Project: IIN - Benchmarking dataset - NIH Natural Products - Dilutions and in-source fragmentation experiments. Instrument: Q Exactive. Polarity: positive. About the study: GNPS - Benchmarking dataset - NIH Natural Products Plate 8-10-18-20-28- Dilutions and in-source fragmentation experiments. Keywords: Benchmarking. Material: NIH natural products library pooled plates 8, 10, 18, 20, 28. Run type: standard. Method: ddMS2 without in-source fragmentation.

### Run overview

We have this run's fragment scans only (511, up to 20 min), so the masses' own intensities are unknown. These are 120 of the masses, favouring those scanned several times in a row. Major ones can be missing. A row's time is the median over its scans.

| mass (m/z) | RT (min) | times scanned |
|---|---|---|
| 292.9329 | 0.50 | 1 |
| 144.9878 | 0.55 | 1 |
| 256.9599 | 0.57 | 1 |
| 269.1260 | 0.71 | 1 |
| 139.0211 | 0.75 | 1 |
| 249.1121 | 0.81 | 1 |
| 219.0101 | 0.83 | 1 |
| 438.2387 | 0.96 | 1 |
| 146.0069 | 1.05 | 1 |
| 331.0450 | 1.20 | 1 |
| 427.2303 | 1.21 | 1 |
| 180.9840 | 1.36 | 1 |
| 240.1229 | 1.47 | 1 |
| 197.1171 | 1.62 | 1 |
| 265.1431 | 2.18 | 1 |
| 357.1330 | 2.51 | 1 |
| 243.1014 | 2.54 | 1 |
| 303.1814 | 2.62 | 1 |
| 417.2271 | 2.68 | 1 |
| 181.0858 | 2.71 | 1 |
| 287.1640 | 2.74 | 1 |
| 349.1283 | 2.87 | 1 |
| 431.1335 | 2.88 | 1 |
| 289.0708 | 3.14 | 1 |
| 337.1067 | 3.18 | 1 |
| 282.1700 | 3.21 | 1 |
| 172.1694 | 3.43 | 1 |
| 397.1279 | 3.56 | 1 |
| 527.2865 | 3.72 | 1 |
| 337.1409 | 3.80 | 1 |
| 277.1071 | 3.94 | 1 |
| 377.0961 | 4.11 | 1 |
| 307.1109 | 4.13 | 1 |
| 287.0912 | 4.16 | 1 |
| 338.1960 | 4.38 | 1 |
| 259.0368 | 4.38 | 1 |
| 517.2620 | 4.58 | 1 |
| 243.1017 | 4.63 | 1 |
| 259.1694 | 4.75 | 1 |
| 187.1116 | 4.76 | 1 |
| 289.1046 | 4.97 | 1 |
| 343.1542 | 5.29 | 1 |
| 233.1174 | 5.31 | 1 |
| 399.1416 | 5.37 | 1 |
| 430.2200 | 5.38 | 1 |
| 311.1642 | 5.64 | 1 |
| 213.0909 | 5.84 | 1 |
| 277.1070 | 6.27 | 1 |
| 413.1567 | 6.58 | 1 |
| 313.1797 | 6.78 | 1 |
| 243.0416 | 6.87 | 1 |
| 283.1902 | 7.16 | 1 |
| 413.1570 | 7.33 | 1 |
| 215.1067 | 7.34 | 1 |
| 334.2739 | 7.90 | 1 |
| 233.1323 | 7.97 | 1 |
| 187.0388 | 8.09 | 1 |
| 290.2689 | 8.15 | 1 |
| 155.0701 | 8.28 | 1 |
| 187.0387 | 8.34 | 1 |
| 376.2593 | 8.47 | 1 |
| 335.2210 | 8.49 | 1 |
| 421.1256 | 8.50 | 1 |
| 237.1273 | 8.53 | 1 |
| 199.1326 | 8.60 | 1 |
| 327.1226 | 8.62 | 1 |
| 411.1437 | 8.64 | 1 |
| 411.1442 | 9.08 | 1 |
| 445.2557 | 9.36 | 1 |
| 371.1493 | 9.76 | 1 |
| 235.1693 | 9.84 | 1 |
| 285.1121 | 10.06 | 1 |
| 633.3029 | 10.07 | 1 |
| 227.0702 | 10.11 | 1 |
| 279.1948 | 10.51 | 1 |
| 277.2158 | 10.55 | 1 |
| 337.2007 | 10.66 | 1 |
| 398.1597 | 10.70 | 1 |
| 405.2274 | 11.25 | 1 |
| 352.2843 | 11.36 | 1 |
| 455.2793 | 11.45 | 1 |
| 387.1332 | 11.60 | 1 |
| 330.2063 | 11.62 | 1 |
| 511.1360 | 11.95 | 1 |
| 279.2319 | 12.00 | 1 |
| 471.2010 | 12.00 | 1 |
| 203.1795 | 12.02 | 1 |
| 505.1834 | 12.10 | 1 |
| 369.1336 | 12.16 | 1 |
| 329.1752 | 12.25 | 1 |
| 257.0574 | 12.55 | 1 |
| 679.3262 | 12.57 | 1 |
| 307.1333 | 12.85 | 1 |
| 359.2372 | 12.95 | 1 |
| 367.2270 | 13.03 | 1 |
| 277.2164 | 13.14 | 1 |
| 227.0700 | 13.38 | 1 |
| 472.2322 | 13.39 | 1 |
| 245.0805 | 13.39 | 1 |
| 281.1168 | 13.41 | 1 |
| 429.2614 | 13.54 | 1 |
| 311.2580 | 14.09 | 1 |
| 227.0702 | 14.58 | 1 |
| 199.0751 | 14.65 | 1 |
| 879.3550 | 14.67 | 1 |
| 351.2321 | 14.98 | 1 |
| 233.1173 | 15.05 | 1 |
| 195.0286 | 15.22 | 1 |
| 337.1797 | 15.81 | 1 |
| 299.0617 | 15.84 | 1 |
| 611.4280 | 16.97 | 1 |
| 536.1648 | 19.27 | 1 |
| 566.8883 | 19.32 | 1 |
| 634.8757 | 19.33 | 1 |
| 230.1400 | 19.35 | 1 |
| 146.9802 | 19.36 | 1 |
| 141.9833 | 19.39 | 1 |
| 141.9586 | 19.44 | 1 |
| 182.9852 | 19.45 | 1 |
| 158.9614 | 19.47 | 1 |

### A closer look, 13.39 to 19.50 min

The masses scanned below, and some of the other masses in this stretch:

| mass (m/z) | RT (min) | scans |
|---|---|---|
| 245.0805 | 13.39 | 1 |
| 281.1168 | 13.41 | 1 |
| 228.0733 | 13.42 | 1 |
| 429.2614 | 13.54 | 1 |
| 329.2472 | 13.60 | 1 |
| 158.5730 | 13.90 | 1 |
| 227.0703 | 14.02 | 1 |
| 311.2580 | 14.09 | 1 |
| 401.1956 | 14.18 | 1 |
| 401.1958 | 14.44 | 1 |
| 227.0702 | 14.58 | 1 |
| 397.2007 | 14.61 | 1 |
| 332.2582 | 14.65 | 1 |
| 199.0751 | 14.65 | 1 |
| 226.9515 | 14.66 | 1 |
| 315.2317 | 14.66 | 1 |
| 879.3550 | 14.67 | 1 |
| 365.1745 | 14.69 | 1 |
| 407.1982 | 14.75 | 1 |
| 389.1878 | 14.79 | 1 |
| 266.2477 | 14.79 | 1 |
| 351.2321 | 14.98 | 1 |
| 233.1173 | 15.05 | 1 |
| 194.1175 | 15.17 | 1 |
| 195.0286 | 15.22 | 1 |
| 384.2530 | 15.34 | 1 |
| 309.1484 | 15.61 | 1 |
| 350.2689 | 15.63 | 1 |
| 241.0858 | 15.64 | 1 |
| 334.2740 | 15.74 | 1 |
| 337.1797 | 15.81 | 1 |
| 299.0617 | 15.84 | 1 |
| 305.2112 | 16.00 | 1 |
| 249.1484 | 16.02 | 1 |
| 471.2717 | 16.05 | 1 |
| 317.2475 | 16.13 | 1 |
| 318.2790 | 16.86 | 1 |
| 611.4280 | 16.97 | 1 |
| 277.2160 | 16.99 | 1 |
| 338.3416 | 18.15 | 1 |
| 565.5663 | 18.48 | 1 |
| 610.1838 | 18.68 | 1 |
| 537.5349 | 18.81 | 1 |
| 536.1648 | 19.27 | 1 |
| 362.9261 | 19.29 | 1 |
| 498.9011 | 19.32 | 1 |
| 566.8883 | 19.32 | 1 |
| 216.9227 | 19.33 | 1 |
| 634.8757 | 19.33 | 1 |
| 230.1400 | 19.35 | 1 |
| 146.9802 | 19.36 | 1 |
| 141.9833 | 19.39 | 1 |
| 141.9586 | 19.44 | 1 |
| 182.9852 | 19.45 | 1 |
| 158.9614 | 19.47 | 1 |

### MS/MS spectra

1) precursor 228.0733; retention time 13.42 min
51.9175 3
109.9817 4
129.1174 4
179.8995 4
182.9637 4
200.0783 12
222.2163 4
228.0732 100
Ion formula probably C14H11O3+. What was isolated is the M+1 isotope of that ion.

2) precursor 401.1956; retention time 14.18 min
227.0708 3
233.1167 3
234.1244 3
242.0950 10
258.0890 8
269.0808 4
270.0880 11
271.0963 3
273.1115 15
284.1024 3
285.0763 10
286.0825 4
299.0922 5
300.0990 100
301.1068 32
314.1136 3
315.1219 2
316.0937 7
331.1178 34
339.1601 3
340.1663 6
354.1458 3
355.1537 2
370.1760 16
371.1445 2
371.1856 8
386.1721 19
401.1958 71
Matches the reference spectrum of Schisandrin B. Formula C23H28O6, ion [M+H]+, structure COc1cc2c(c(OC)c1OC)-c1c(cc3c(c1OC)OCO3)CC(C)C(C)C2. Belongs to Phenylpropanoids and polyketides / Tannins.
Fragment ions: 227.0708 C14H11O3+ | 269.0808 C16H13O4+ | 270.0880 C16H14O4+• | 271.0963 C16H15O4+ | 273.1115 C16H17O4+ | 285.0763 C16H13O5+ | 299.0922 C17H15O5+ | 300.0990 C17H16O5+• | 301.1068 C17H17O5+ | 315.1219 C18H19O5+ (C5H10O lost) | 331.1178 C18H19O6+ (C5H10 lost) | 355.1537 C21H23O5+ (C2H6O lost) | 371.1856 C22H27O5+ (CH2O lost) | 386.1721 C22H26O6+• | 401.1958 C23H29O6+ precursor

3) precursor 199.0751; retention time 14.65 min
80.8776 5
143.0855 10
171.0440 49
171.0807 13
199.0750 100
Ion C13H11O2+, likely [M+H]+ of C13H10O2; structure open. Estimated probability 0.91.
Fragment ions: 143.0855 C11H11+ (C2O2 lost) | 171.0440 C11H7O2+ (C2H4 lost) | 171.0807 C12H11O+ (CO lost) | 199.0750 C13H11O2+ precursor
Chance of each structure: c1oc2ccc3occ4c3c2c1CCC4 as [M+H]+: 12% | 2-Phenyl-3-carbethoxyfuran, CCOC(=O)c1ccoc1-c1ccccc1 as [M+H-H2O]+: 9% | 1-(4-hydroxynaphthalen-1-yl)prop-2-en-1-one, C=CC(=O)c1ccc(O)c2ccccc12 as [M+H]+: 7% | none of these: 72%

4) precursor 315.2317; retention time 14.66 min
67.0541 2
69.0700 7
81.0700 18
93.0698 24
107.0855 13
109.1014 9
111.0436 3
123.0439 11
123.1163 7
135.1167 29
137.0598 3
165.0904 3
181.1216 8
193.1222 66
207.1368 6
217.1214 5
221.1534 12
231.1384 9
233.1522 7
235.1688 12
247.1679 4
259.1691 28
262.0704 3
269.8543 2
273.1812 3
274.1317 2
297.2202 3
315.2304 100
Ion C21H31O2+, likely [M+H]+ of C21H30O2; structure open. Estimated probability 0.94.
Fragment ions: 69.0700 C5H9+ | 81.0700 C6H9+ | 93.0698 C7H9+ | 107.0855 C8H11+ | 109.1014 C8H13+ | 111.0436 C6H7O2+ | 123.0439 C7H7O2+ | 123.1163 C9H15+ | 135.1167 C10H15+ | 137.0598 C8H9O2+ | 181.1216 C11H17O2+ | 193.1222 C12H17O2+ | 207.1368 C13H19O2+ | 217.1214 C14H17O2+ (C7H14 lost) | 221.1534 C14H21O2+ (C7H10 lost) | 231.1384 C15H19O2+ (C6H12 lost) | 235.1688 C15H23O2+ (C6H8 lost) | 259.1691 C17H23O2+ (C4H8 lost) | 297.2202 C21H29O+ (H2O lost) | 315.2304 C21H31O2+ precursor
Chance of each structure for C21H30O2 [M+H]+: delta9-Tetrahydrocannabinol, CCCCCc1cc(O)c2c(c1)OC(C)(C)C1CCC(C)=CC21: 21% | Cannabidiol, C=C(C)C1CCC(C)=CC1c1c(O)cc(CCCCC)cc1O: 19% | Isotetrahydrocannabinol, C=C(C)C1CCC2(C)CC1c1c(O)cc(CCCCC)cc1O2: 4% | C=C(C)C1CCC=C(C)C1c1c(O)cc(CCCCC)cc1O: 4% | CC=CC1CCC(C)=CC1c1c(O)cc(CCCCC)cc1O: 4% | none of these: 48%

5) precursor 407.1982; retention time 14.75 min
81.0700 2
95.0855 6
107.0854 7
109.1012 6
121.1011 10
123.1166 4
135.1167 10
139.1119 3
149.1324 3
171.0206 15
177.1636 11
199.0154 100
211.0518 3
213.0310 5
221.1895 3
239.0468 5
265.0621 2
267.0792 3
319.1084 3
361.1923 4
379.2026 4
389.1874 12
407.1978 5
Putatively Ilicicolin C (C23H31ClO4, [M+H]+): CC(=CCc1c(O)c(Cl)c(C)c(C=O)c1O)CCC1(C)C(C)CCC(=O)C1C. Compound class: Organic oxygen compounds / Organooxygen compounds.
Fragment ions: 95.0855 C7H11+ | 107.0854 C8H11+ | 109.1012 C8H13+ | 121.1011 C9H13+ | 123.1166 C9H15+ | 135.1167 C10H15+ | 149.1324 C11H17+ | 171.0206 C8H8ClO2+ | 177.1636 C13H21+ | 199.0154 C9H8ClO3+ | 211.0518 C11H12ClO2+ | 213.0310 C10H10ClO3+ | 221.1895 C15H25O+ | 239.0468 C12H12ClO3+ | 265.0621 C14H14ClO3+ | 319.1084 C18H20ClO3+ (C5H12O lost) | 361.1923 C22H30ClO2+ (CH2O2 lost) | 389.1874 C23H30ClO3+ (H2O lost) | 407.1978 C23H32ClO4+ precursor

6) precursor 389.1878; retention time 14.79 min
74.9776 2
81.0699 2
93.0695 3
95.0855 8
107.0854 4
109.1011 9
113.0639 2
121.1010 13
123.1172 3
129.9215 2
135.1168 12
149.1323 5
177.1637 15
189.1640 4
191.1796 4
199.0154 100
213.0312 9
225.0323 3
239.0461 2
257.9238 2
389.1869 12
Elutes with scan 5, and together they fit one molecule, C23H31ClO4, as [M+H]+ there and [M+H-H2O]+ here. So this ion is probably C23H30ClO3+.
Fragment ions: 95.0855 C7H11+ | 107.0854 C8H11+ | 109.1011 C8H13+ | 121.1010 C9H13+ | 135.1168 C10H15+ | 149.1323 C11H17+ | 177.1637 C13H21+ | 189.1640 C14H21+ | 199.0154 C9H8ClO3+ | 213.0312 C10H10ClO3+ | 389.1869 C23H30ClO3+ precursor

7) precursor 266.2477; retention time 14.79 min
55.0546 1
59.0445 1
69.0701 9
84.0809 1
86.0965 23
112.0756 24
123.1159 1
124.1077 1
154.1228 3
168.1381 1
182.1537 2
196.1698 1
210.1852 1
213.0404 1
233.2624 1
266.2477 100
Composition C17H32NO+; not identified further. Estimated probability 0.99. Class: Piperidines.
Fragment ions: 69.0701 C5H9+ | 84.0809 C5H10N+ | 86.0965 C5H12N+ | 112.0756 C6H10NO+ | 154.1228 C9H16NO+ | 168.1381 C10H18NO+ (C7H14 lost) | 182.1537 C11H20NO+ (C6H12 lost) | 266.2477 C17H32NO+ precursor

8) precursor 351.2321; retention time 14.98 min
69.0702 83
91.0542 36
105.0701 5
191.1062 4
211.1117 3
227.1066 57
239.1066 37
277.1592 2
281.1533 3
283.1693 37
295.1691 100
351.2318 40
2,4-bis(3-methylbut-2-enyl)-5-(2-phenylethyl)benzene-1,3-diol, C24H30O2, [M+H]+, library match (level 2). SMILES CC(C)=CCc1c(O)cc(CCc2ccccc2)c(CC=C(C)C)c1O. (Phenylpropanoids and polyketides > Stilbenes).
Fragment ions: 69.0702 C5H9+ | 91.0542 C7H7+ benzyl/tropylium | 105.0701 C8H9+ | 191.1062 C12H15O2+ | 211.1117 C15H15O+ | 227.1066 C15H15O2+ | 239.1066 C16H15O2+ | 277.1592 C20H21O+ (C4H10O lost) | 281.1533 C19H21O2+ (C5H10 lost) | 283.1693 C19H23O2+ (C5H8 lost) | 295.1691 C20H23O2+ (C4H8 lost) | 351.2318 C24H31O2+ precursor

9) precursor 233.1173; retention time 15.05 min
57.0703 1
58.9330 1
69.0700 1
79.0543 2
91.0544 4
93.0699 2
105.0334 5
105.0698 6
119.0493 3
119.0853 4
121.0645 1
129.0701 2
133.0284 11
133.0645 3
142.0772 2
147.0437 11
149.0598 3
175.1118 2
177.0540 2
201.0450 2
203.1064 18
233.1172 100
Composition C14H17O3+; not identified further. Estimated probability 0.96.
Fragment ions: 57.0703 C4H9+ | 69.0700 C5H9+ | 79.0543 C6H7+ | 91.0544 C7H7+ | 93.0699 C7H9+ | 105.0334 C7H5O+ | 105.0698 C8H9+ | 119.0493 C8H7O+ | 119.0853 C9H11+ | 121.0645 C8H9O+ | 129.0701 C10H9+ | 133.0284 C8H5O2+ | 133.0645 C9H9O+ | 147.0437 C9H7O2+ (C5H10O lost) | 149.0598 C9H9O2+ (C5H8O lost) | 175.1118 C12H15O+ (C2H2O2 lost) | 177.0540 C10H9O3+ (C4H8 lost) | 203.1064 C13H15O2+ (CH2O lost) | 233.1172 C14H17O3+ precursor

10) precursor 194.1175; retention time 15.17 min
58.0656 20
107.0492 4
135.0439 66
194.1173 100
Tentatively (4-carboxyphenyl)methyl-trimethylazanium, C[N+](C)(C)Cc1ccc(C(=O)O)cc1 (C11H16NO2, [M]+). Estimated probability 0.58.
Fragment ions: 58.0656 C3H8N+ | 107.0492 C7H7O+ (C4H9NO lost) | 135.0439 C8H7O2+ (C3H9N lost) | 194.1173 C11H16NO2+ precursor
Chance of each structure for C11H16NO2 [M]+: (4-carboxyphenyl)methyl-trimethylazanium, C[N+](C)(C)Cc1ccc(C(=O)O)cc1: 58% | (3-carboxyphenyl)methyl-trimethylazanium, C[N+](C)(C)Cc1cccc(C(=O)O)c1: 6% | none of these: 36%

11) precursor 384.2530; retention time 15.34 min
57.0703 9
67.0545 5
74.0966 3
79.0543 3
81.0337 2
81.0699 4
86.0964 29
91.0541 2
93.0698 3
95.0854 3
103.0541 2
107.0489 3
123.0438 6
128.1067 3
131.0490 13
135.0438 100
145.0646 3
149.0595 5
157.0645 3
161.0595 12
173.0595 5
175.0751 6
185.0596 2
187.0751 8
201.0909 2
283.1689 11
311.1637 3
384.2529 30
[M+H]+, C24H33NO3, CC(C)CNC(=O)C=CC=CCCCCCCC=Cc1ccc2c(c1)OCO2, guineensine [level 2] Chain isomers are possible. (Organoheterocyclic compounds / Benzodioxoles).
Fragment ions: 57.0703 C4H9+ | 67.0545 C5H7+ | 74.0966 C4H12N+ | 81.0699 C6H9+ | 86.0964 C5H12N+ | 91.0541 C7H7+ | 95.0854 C7H11+ | 107.0489 C7H7O+ | 123.0438 C7H7O2+ | 128.1067 C7H14NO+ | 131.0490 C9H7O+ | 135.0438 C8H7O2+ | 149.0595 C9H9O2+ | 161.0595 C10H9O2+ | 173.0595 C11H9O2+ | 175.0751 C11H11O2+ | 185.0596 C12H9O2+ | 187.0751 C12H11O2+ | 201.0909 C13H13O2+ | 283.1689 C19H23O2+ | 311.1637 C20H23O3+ (C4H11N lost) | 384.2529 C24H34NO3+ precursor

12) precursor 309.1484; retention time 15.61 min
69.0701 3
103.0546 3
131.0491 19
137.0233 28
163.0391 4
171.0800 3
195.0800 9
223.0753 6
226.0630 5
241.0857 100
Composition C20H21O3+; not identified further. Estimated probability 1.00.
Fragment ions: 131.0491 C9H7O+ | 137.0233 C7H5O3+ | 163.0391 C9H7O3+ | 195.0800 C14H11O+ | 223.0753 C15H11O2+ (C5H10O lost) | 241.0857 C15H13O3+ (C5H8 lost)

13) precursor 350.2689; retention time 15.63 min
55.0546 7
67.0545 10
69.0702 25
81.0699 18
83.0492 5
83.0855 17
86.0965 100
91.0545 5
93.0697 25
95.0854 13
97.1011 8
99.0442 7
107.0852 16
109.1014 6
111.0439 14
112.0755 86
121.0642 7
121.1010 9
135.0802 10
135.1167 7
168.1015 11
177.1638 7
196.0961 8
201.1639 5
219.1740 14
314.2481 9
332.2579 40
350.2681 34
Composition C21H36NO3+; not identified further. Estimated probability 0.99.
Fragment ions: 55.0546 C4H7+ | 67.0545 C5H7+ | 69.0702 C5H9+ | 81.0699 C6H9+ | 83.0492 C5H7O+ | 83.0855 C6H11+ | 86.0965 C5H12N+ | 91.0545 C7H7+ | 93.0697 C7H9+ | 95.0854 C7H11+ | 97.1011 C7H13+ | 99.0442 C5H7O2+ | 107.0852 C8H11+ | 109.1014 C8H13+ | 111.0439 C6H7O2+ | 112.0755 C6H10NO+ | 121.0642 C8H9O+ | 121.1010 C9H13+ | 135.0802 C9H11O+ | 135.1167 C10H15+ | 168.1015 C9H14NO2+ | 177.1638 C13H21+ | 196.0961 C10H14NO3+ | 201.1639 C15H21+ | 219.1740 C15H23O+ | 314.2481 C21H32NO+ (2 H2O lost) | 332.2579 C21H34NO2+ (H2O lost) | 350.2681 C21H36NO3+ precursor

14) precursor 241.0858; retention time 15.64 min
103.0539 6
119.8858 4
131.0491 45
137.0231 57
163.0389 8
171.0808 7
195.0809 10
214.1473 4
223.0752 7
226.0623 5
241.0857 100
7-Hydroxyflavanone, C15H12O3, [M+H]+, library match (level 2). SMILES O=C1CC(c2ccccc2)Oc2cc(O)ccc21 The spectrum does not separate it from 2',4'-Dihydroxychalcone (O=C(C=Cc1ccccc1)c1ccc(O)cc1O). Belongs to Phenylpropanoids and polyketides > Flavonoids.
Fragment ions: 103.0539 C8H7+ | 131.0491 C9H7O+ | 137.0231 C7H5O3+ | 163.0389 C9H7O3+ (C6H6 lost) | 171.0808 C12H11O+ (C3H2O2 lost) | 195.0809 C14H11O+ (CH2O2 lost) | 223.0752 C15H11O2+ (H2O lost) | 241.0857 C15H13O3+ precursor

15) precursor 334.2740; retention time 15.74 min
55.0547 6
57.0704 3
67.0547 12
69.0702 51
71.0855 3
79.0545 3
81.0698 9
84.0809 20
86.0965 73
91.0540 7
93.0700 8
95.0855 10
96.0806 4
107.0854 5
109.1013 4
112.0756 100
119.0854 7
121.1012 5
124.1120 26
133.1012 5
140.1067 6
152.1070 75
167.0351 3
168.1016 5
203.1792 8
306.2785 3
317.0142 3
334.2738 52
Composition C21H36NO2+; not identified further. Estimated probability 0.98.
Fragment ions: 55.0547 C4H7+ | 67.0547 C5H7+ | 69.0702 C5H9+ | 81.0698 C6H9+ | 84.0809 C5H10N+ | 86.0965 C5H12N+ | 91.0540 C7H7+ | 93.0700 C7H9+ | 95.0855 C7H11+ | 96.0806 C6H10N+ | 107.0854 C8H11+ | 109.1013 C8H13+ | 112.0756 C6H10NO+ | 119.0854 C9H11+ | 121.1012 C9H13+ | 124.1120 C8H14N+ | 133.1012 C10H13+ | 140.1067 C8H14NO+ | 152.1070 C9H14NO+ | 168.1016 C9H14NO2+ | 203.1792 C15H23+ | 334.2738 C21H36NO2+ precursor

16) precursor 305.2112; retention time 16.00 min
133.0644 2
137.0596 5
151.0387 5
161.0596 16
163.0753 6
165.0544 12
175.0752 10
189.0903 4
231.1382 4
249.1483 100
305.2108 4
Level 3: C19H28O3 | [M+H]+ | Flavoglaucin or isomer | CCCCCCCc1c(O)cc(CC=C(C)C)c(O)c1C=O Could also be CCCC=CCCc1c(O)cc(CCC(C)C)c(O)c1C=O. Belongs to Lipids and lipid-like molecules / Prenol lipids.
Fragment ions: 133.0644 C9H9O+ | 137.0596 C8H9O2+ | 151.0387 C8H7O3+ | 161.0596 C10H9O2+ | 163.0753 C10H11O2+ | 165.0544 C9H9O3+ | 175.0752 C11H11O2+ | 189.0903 C12H13O2+ | 231.1382 C15H19O2+ (C4H10O lost) | 249.1483 C15H21O3+ (C4H8 lost) | 305.2108 C19H29O3+ precursor

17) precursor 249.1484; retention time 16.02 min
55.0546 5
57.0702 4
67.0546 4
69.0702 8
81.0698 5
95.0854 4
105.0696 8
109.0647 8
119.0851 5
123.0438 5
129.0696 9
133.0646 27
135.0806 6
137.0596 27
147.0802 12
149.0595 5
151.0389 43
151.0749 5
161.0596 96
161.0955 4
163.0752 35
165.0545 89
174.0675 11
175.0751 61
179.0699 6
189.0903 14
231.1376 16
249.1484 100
Composition C15H21O3+; not identified further. Estimated probability 1.00.
Fragment ions: 55.0546 C4H7+ | 57.0702 C4H9+ | 67.0546 C5H7+ | 69.0702 C5H9+ | 81.0698 C6H9+ | 105.0696 C8H9+ | 109.0647 C7H9O+ | 119.0851 C9H11+ | 123.0438 C7H7O2+ | 129.0696 C10H9+ | 133.0646 C9H9O+ | 135.0806 C9H11O+ | 137.0596 C8H9O2+ | 147.0802 C10H11O+ | 149.0595 C9H9O2+ | 151.0389 C8H7O3+ (C7H14 lost) | 151.0749 C9H11O2+ (C6H10O lost) | 161.0596 C10H9O2+ (C5H12O lost) | 163.0752 C10H11O2+ (C5H10O lost) | 165.0545 C9H9O3+ (C6H12 lost) | 174.0675 C11H10O2+• | 175.0751 C11H11O2+ (C4H10O lost) | 179.0699 C10H11O3+ (C5H10 lost) | 189.0903 C12H13O2+ (C3H8O lost) | 231.1376 C15H19O2+ (H2O lost) | 249.1484 C15H21O3+ precursor

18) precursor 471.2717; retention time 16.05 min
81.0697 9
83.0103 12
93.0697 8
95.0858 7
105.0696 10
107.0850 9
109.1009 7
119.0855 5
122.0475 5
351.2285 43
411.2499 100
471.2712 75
Ion C26H40NaO6+, likely [M+Na]+ of C26H40O6; structure open. Estimated probability 0.99.
Fragment ions: 81.0697 C6H9+ | 83.0103 C2H4NaO2+ | 93.0697 C7H9+ | 95.0858 C7H11+ | 105.0696 C8H9+ | 107.0850 C8H11+ | 109.1009 C8H13+ | 119.0855 C9H11+ | 351.2285 C22H32NaO2+ | 411.2499 C24H36NaO4+ (C2H4O2 lost) | 471.2712 C26H40NaO6+ precursor

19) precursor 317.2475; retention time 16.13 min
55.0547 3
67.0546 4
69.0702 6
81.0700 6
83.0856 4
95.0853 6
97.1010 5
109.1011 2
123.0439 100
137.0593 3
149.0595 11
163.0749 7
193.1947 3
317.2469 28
Composition C21H33O2+; not identified further. Estimated probability 1.00.
Fragment ions: 67.0546 C5H7+ | 69.0702 C5H9+ | 81.0700 C6H9+ | 83.0856 C6H11+ | 95.0853 C7H11+ | 97.1010 C7H13+ | 123.0439 C7H7O2+ | 149.0595 C9H9O2+ | 163.0749 C10H11O2+ | 317.2469 C21H33O2+ precursor

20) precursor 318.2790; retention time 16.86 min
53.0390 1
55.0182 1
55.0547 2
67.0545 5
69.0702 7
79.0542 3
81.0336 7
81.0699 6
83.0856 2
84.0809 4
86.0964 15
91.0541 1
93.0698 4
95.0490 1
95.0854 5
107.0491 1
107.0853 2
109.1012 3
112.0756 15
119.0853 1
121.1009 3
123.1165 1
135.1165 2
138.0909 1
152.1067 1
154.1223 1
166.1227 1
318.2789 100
Composition C21H36NO+; not identified further. Estimated probability 1.00. Class: Piperidines.
Fragment ions: 53.0390 C4H5+ | 55.0182 C3H3O+ | 55.0547 C4H7+ | 67.0545 C5H7+ | 69.0702 C5H9+ | 79.0542 C6H7+ | 81.0336 C5H5O+ | 81.0699 C6H9+ | 83.0856 C6H11+ | 84.0809 C5H10N+ | 86.0964 C5H12N+ | 91.0541 C7H7+ | 93.0698 C7H9+ | 95.0490 C6H7O+ | 95.0854 C7H11+ | 107.0491 C7H7O+ | 107.0853 C8H11+ | 109.1012 C8H13+ | 112.0756 C6H10NO+ | 119.0853 C9H11+ | 121.1009 C9H13+ | 123.1165 C9H15+ | 135.1165 C10H15+ | 138.0909 C8H12NO+ | 152.1067 C9H14NO+ | 154.1223 C9H16NO+ | 166.1227 C10H16NO+ | 318.2789 C21H36NO+ precursor

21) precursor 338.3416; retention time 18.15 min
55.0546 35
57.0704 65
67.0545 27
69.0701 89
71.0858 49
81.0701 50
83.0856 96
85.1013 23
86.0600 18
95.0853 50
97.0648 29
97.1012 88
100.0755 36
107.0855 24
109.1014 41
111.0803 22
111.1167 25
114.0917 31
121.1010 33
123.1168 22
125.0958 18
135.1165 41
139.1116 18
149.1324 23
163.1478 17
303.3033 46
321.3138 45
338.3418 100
[M+H]+ of FA 22:1 amide, C22H43NO; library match, given at the level the spectrum supports. (fatty acid amide).
Fragment ions: 55.0546 C4H7+ | 57.0704 C4H9+ | 67.0545 C5H7+ | 69.0701 C5H9+ | 71.0858 C5H11+ | 81.0701 C6H9+ | 83.0856 C6H11+ | 85.1013 C6H13+ | 86.0600 C4H8NO+ | 95.0853 C7H11+ | 97.0648 C6H9O+ | 97.1012 C7H13+ | 100.0755 C5H10NO+ | 107.0855 C8H11+ | 109.1014 C8H13+ | 111.0803 C7H11O+ | 111.1167 C8H15+ | 114.0917 C6H12NO+ | 121.1010 C9H13+ | 123.1168 C9H15+ | 125.0958 C8H13O+ | 135.1165 C10H15+ | 139.1116 C9H15O+ | 149.1324 C11H17+ | 163.1478 C12H19+ | 338.3418 C22H44NO+ precursor

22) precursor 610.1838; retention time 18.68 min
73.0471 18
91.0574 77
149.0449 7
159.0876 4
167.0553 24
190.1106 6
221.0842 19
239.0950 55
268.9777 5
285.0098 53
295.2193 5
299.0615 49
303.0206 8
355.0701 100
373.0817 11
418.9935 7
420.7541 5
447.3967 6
Reads as siloxane background ion. Estimated probability 0.95.

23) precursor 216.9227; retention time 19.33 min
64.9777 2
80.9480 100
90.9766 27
Reads as inorganic or metal-containing ion. Estimated probability 0.65.

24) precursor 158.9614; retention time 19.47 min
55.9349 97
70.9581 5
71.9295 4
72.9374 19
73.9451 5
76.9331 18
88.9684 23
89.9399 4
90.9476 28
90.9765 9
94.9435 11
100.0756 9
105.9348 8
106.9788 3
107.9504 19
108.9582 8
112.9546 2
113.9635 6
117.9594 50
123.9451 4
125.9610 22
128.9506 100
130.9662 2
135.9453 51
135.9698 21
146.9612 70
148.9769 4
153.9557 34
Reads as salt cluster ion. Estimated probability 0.80.

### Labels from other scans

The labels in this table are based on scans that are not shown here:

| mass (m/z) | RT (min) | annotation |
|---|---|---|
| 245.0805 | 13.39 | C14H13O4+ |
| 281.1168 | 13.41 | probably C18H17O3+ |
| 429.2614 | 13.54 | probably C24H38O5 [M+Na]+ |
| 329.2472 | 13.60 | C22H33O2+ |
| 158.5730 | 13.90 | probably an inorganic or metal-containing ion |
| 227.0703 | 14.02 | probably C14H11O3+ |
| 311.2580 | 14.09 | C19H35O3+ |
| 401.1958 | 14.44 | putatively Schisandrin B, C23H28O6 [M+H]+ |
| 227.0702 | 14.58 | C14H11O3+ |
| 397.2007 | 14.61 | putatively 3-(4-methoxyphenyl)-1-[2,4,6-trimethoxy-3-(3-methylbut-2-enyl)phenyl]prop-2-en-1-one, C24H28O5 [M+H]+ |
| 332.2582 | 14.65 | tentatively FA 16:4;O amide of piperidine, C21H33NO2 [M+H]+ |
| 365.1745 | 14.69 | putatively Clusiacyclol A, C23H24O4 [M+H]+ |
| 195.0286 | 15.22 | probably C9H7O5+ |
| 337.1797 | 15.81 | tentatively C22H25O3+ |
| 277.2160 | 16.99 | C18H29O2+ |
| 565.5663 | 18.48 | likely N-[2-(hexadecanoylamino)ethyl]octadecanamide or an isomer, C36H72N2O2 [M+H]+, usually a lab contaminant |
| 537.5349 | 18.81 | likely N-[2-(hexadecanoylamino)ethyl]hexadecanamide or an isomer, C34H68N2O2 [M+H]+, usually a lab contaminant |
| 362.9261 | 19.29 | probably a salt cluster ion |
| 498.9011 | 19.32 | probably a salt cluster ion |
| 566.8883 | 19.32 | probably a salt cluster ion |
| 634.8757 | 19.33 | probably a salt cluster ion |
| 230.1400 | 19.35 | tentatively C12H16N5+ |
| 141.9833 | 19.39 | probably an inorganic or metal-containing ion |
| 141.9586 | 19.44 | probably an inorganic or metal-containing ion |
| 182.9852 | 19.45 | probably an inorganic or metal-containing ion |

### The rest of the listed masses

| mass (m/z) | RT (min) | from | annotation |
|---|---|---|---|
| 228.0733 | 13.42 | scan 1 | perhaps an isotope peak of C14H11O3+ |
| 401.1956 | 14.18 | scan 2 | putatively Schisandrin B, C23H28O6 [M+H]+ |
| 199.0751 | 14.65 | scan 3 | probably C13H10O2 [M+H]+ |
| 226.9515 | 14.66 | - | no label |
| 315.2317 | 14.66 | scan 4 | probably C21H30O2 [M+H]+ |
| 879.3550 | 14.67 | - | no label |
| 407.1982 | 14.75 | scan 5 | putatively Ilicicolin C, C23H31ClO4 [M+H]+ |
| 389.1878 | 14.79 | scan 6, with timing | probably [M+H-H2O]+ of the molecule that gives 407.1982 (putatively Ilicicolin C) |
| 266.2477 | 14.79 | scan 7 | C17H32NO+ |
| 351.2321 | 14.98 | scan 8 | putatively 2,4-bis(3-methylbut-2-enyl)-5-(2-phenylethyl)benzene-1,3-diol, C24H30O2 [M+H]+ |
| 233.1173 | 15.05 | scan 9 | C14H17O3+ |
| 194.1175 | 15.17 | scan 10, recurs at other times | tentatively (4-carboxyphenyl)methyl-trimethylazanium, C11H16NO2 [M]+, usually a lab contaminant (perhaps background, or a peak's tail) |
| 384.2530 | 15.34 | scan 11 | putatively guineensine or an isomer, C24H33NO3 [M+H]+ |
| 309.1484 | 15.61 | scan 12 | C20H21O3+ |
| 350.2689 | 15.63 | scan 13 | C21H36NO3+ |
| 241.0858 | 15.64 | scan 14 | putatively 7-Hydroxyflavanone or an isomer, C15H12O3 [M+H]+ |
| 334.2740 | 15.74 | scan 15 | C21H36NO2+ |
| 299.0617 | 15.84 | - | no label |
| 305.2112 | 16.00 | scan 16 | tentatively Flavoglaucin or an isomer, C19H28O3 [M+H]+ |
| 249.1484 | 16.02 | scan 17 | C15H21O3+ |
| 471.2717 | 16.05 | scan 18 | probably C26H40O6 [M+Na]+ |
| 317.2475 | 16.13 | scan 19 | C21H33O2+ |
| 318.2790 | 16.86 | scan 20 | C21H36NO+ |
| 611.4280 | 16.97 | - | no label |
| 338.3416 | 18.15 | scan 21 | putatively FA 22:1 amide, C22H43NO [M+H]+, usually a lab contaminant |
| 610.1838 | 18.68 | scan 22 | probably a siloxane background ion |
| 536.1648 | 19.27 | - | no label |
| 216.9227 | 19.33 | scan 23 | probably an inorganic or metal-containing ion |
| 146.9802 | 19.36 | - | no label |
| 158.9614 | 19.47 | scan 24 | probably a salt cluster ion |

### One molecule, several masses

- At 14.75 min, 2 masses probably come from one molecule, putatively Ilicicolin C (C23H31ClO4): 407.1982 [M+H]+ and 389.1878 [M+H-H2O]+.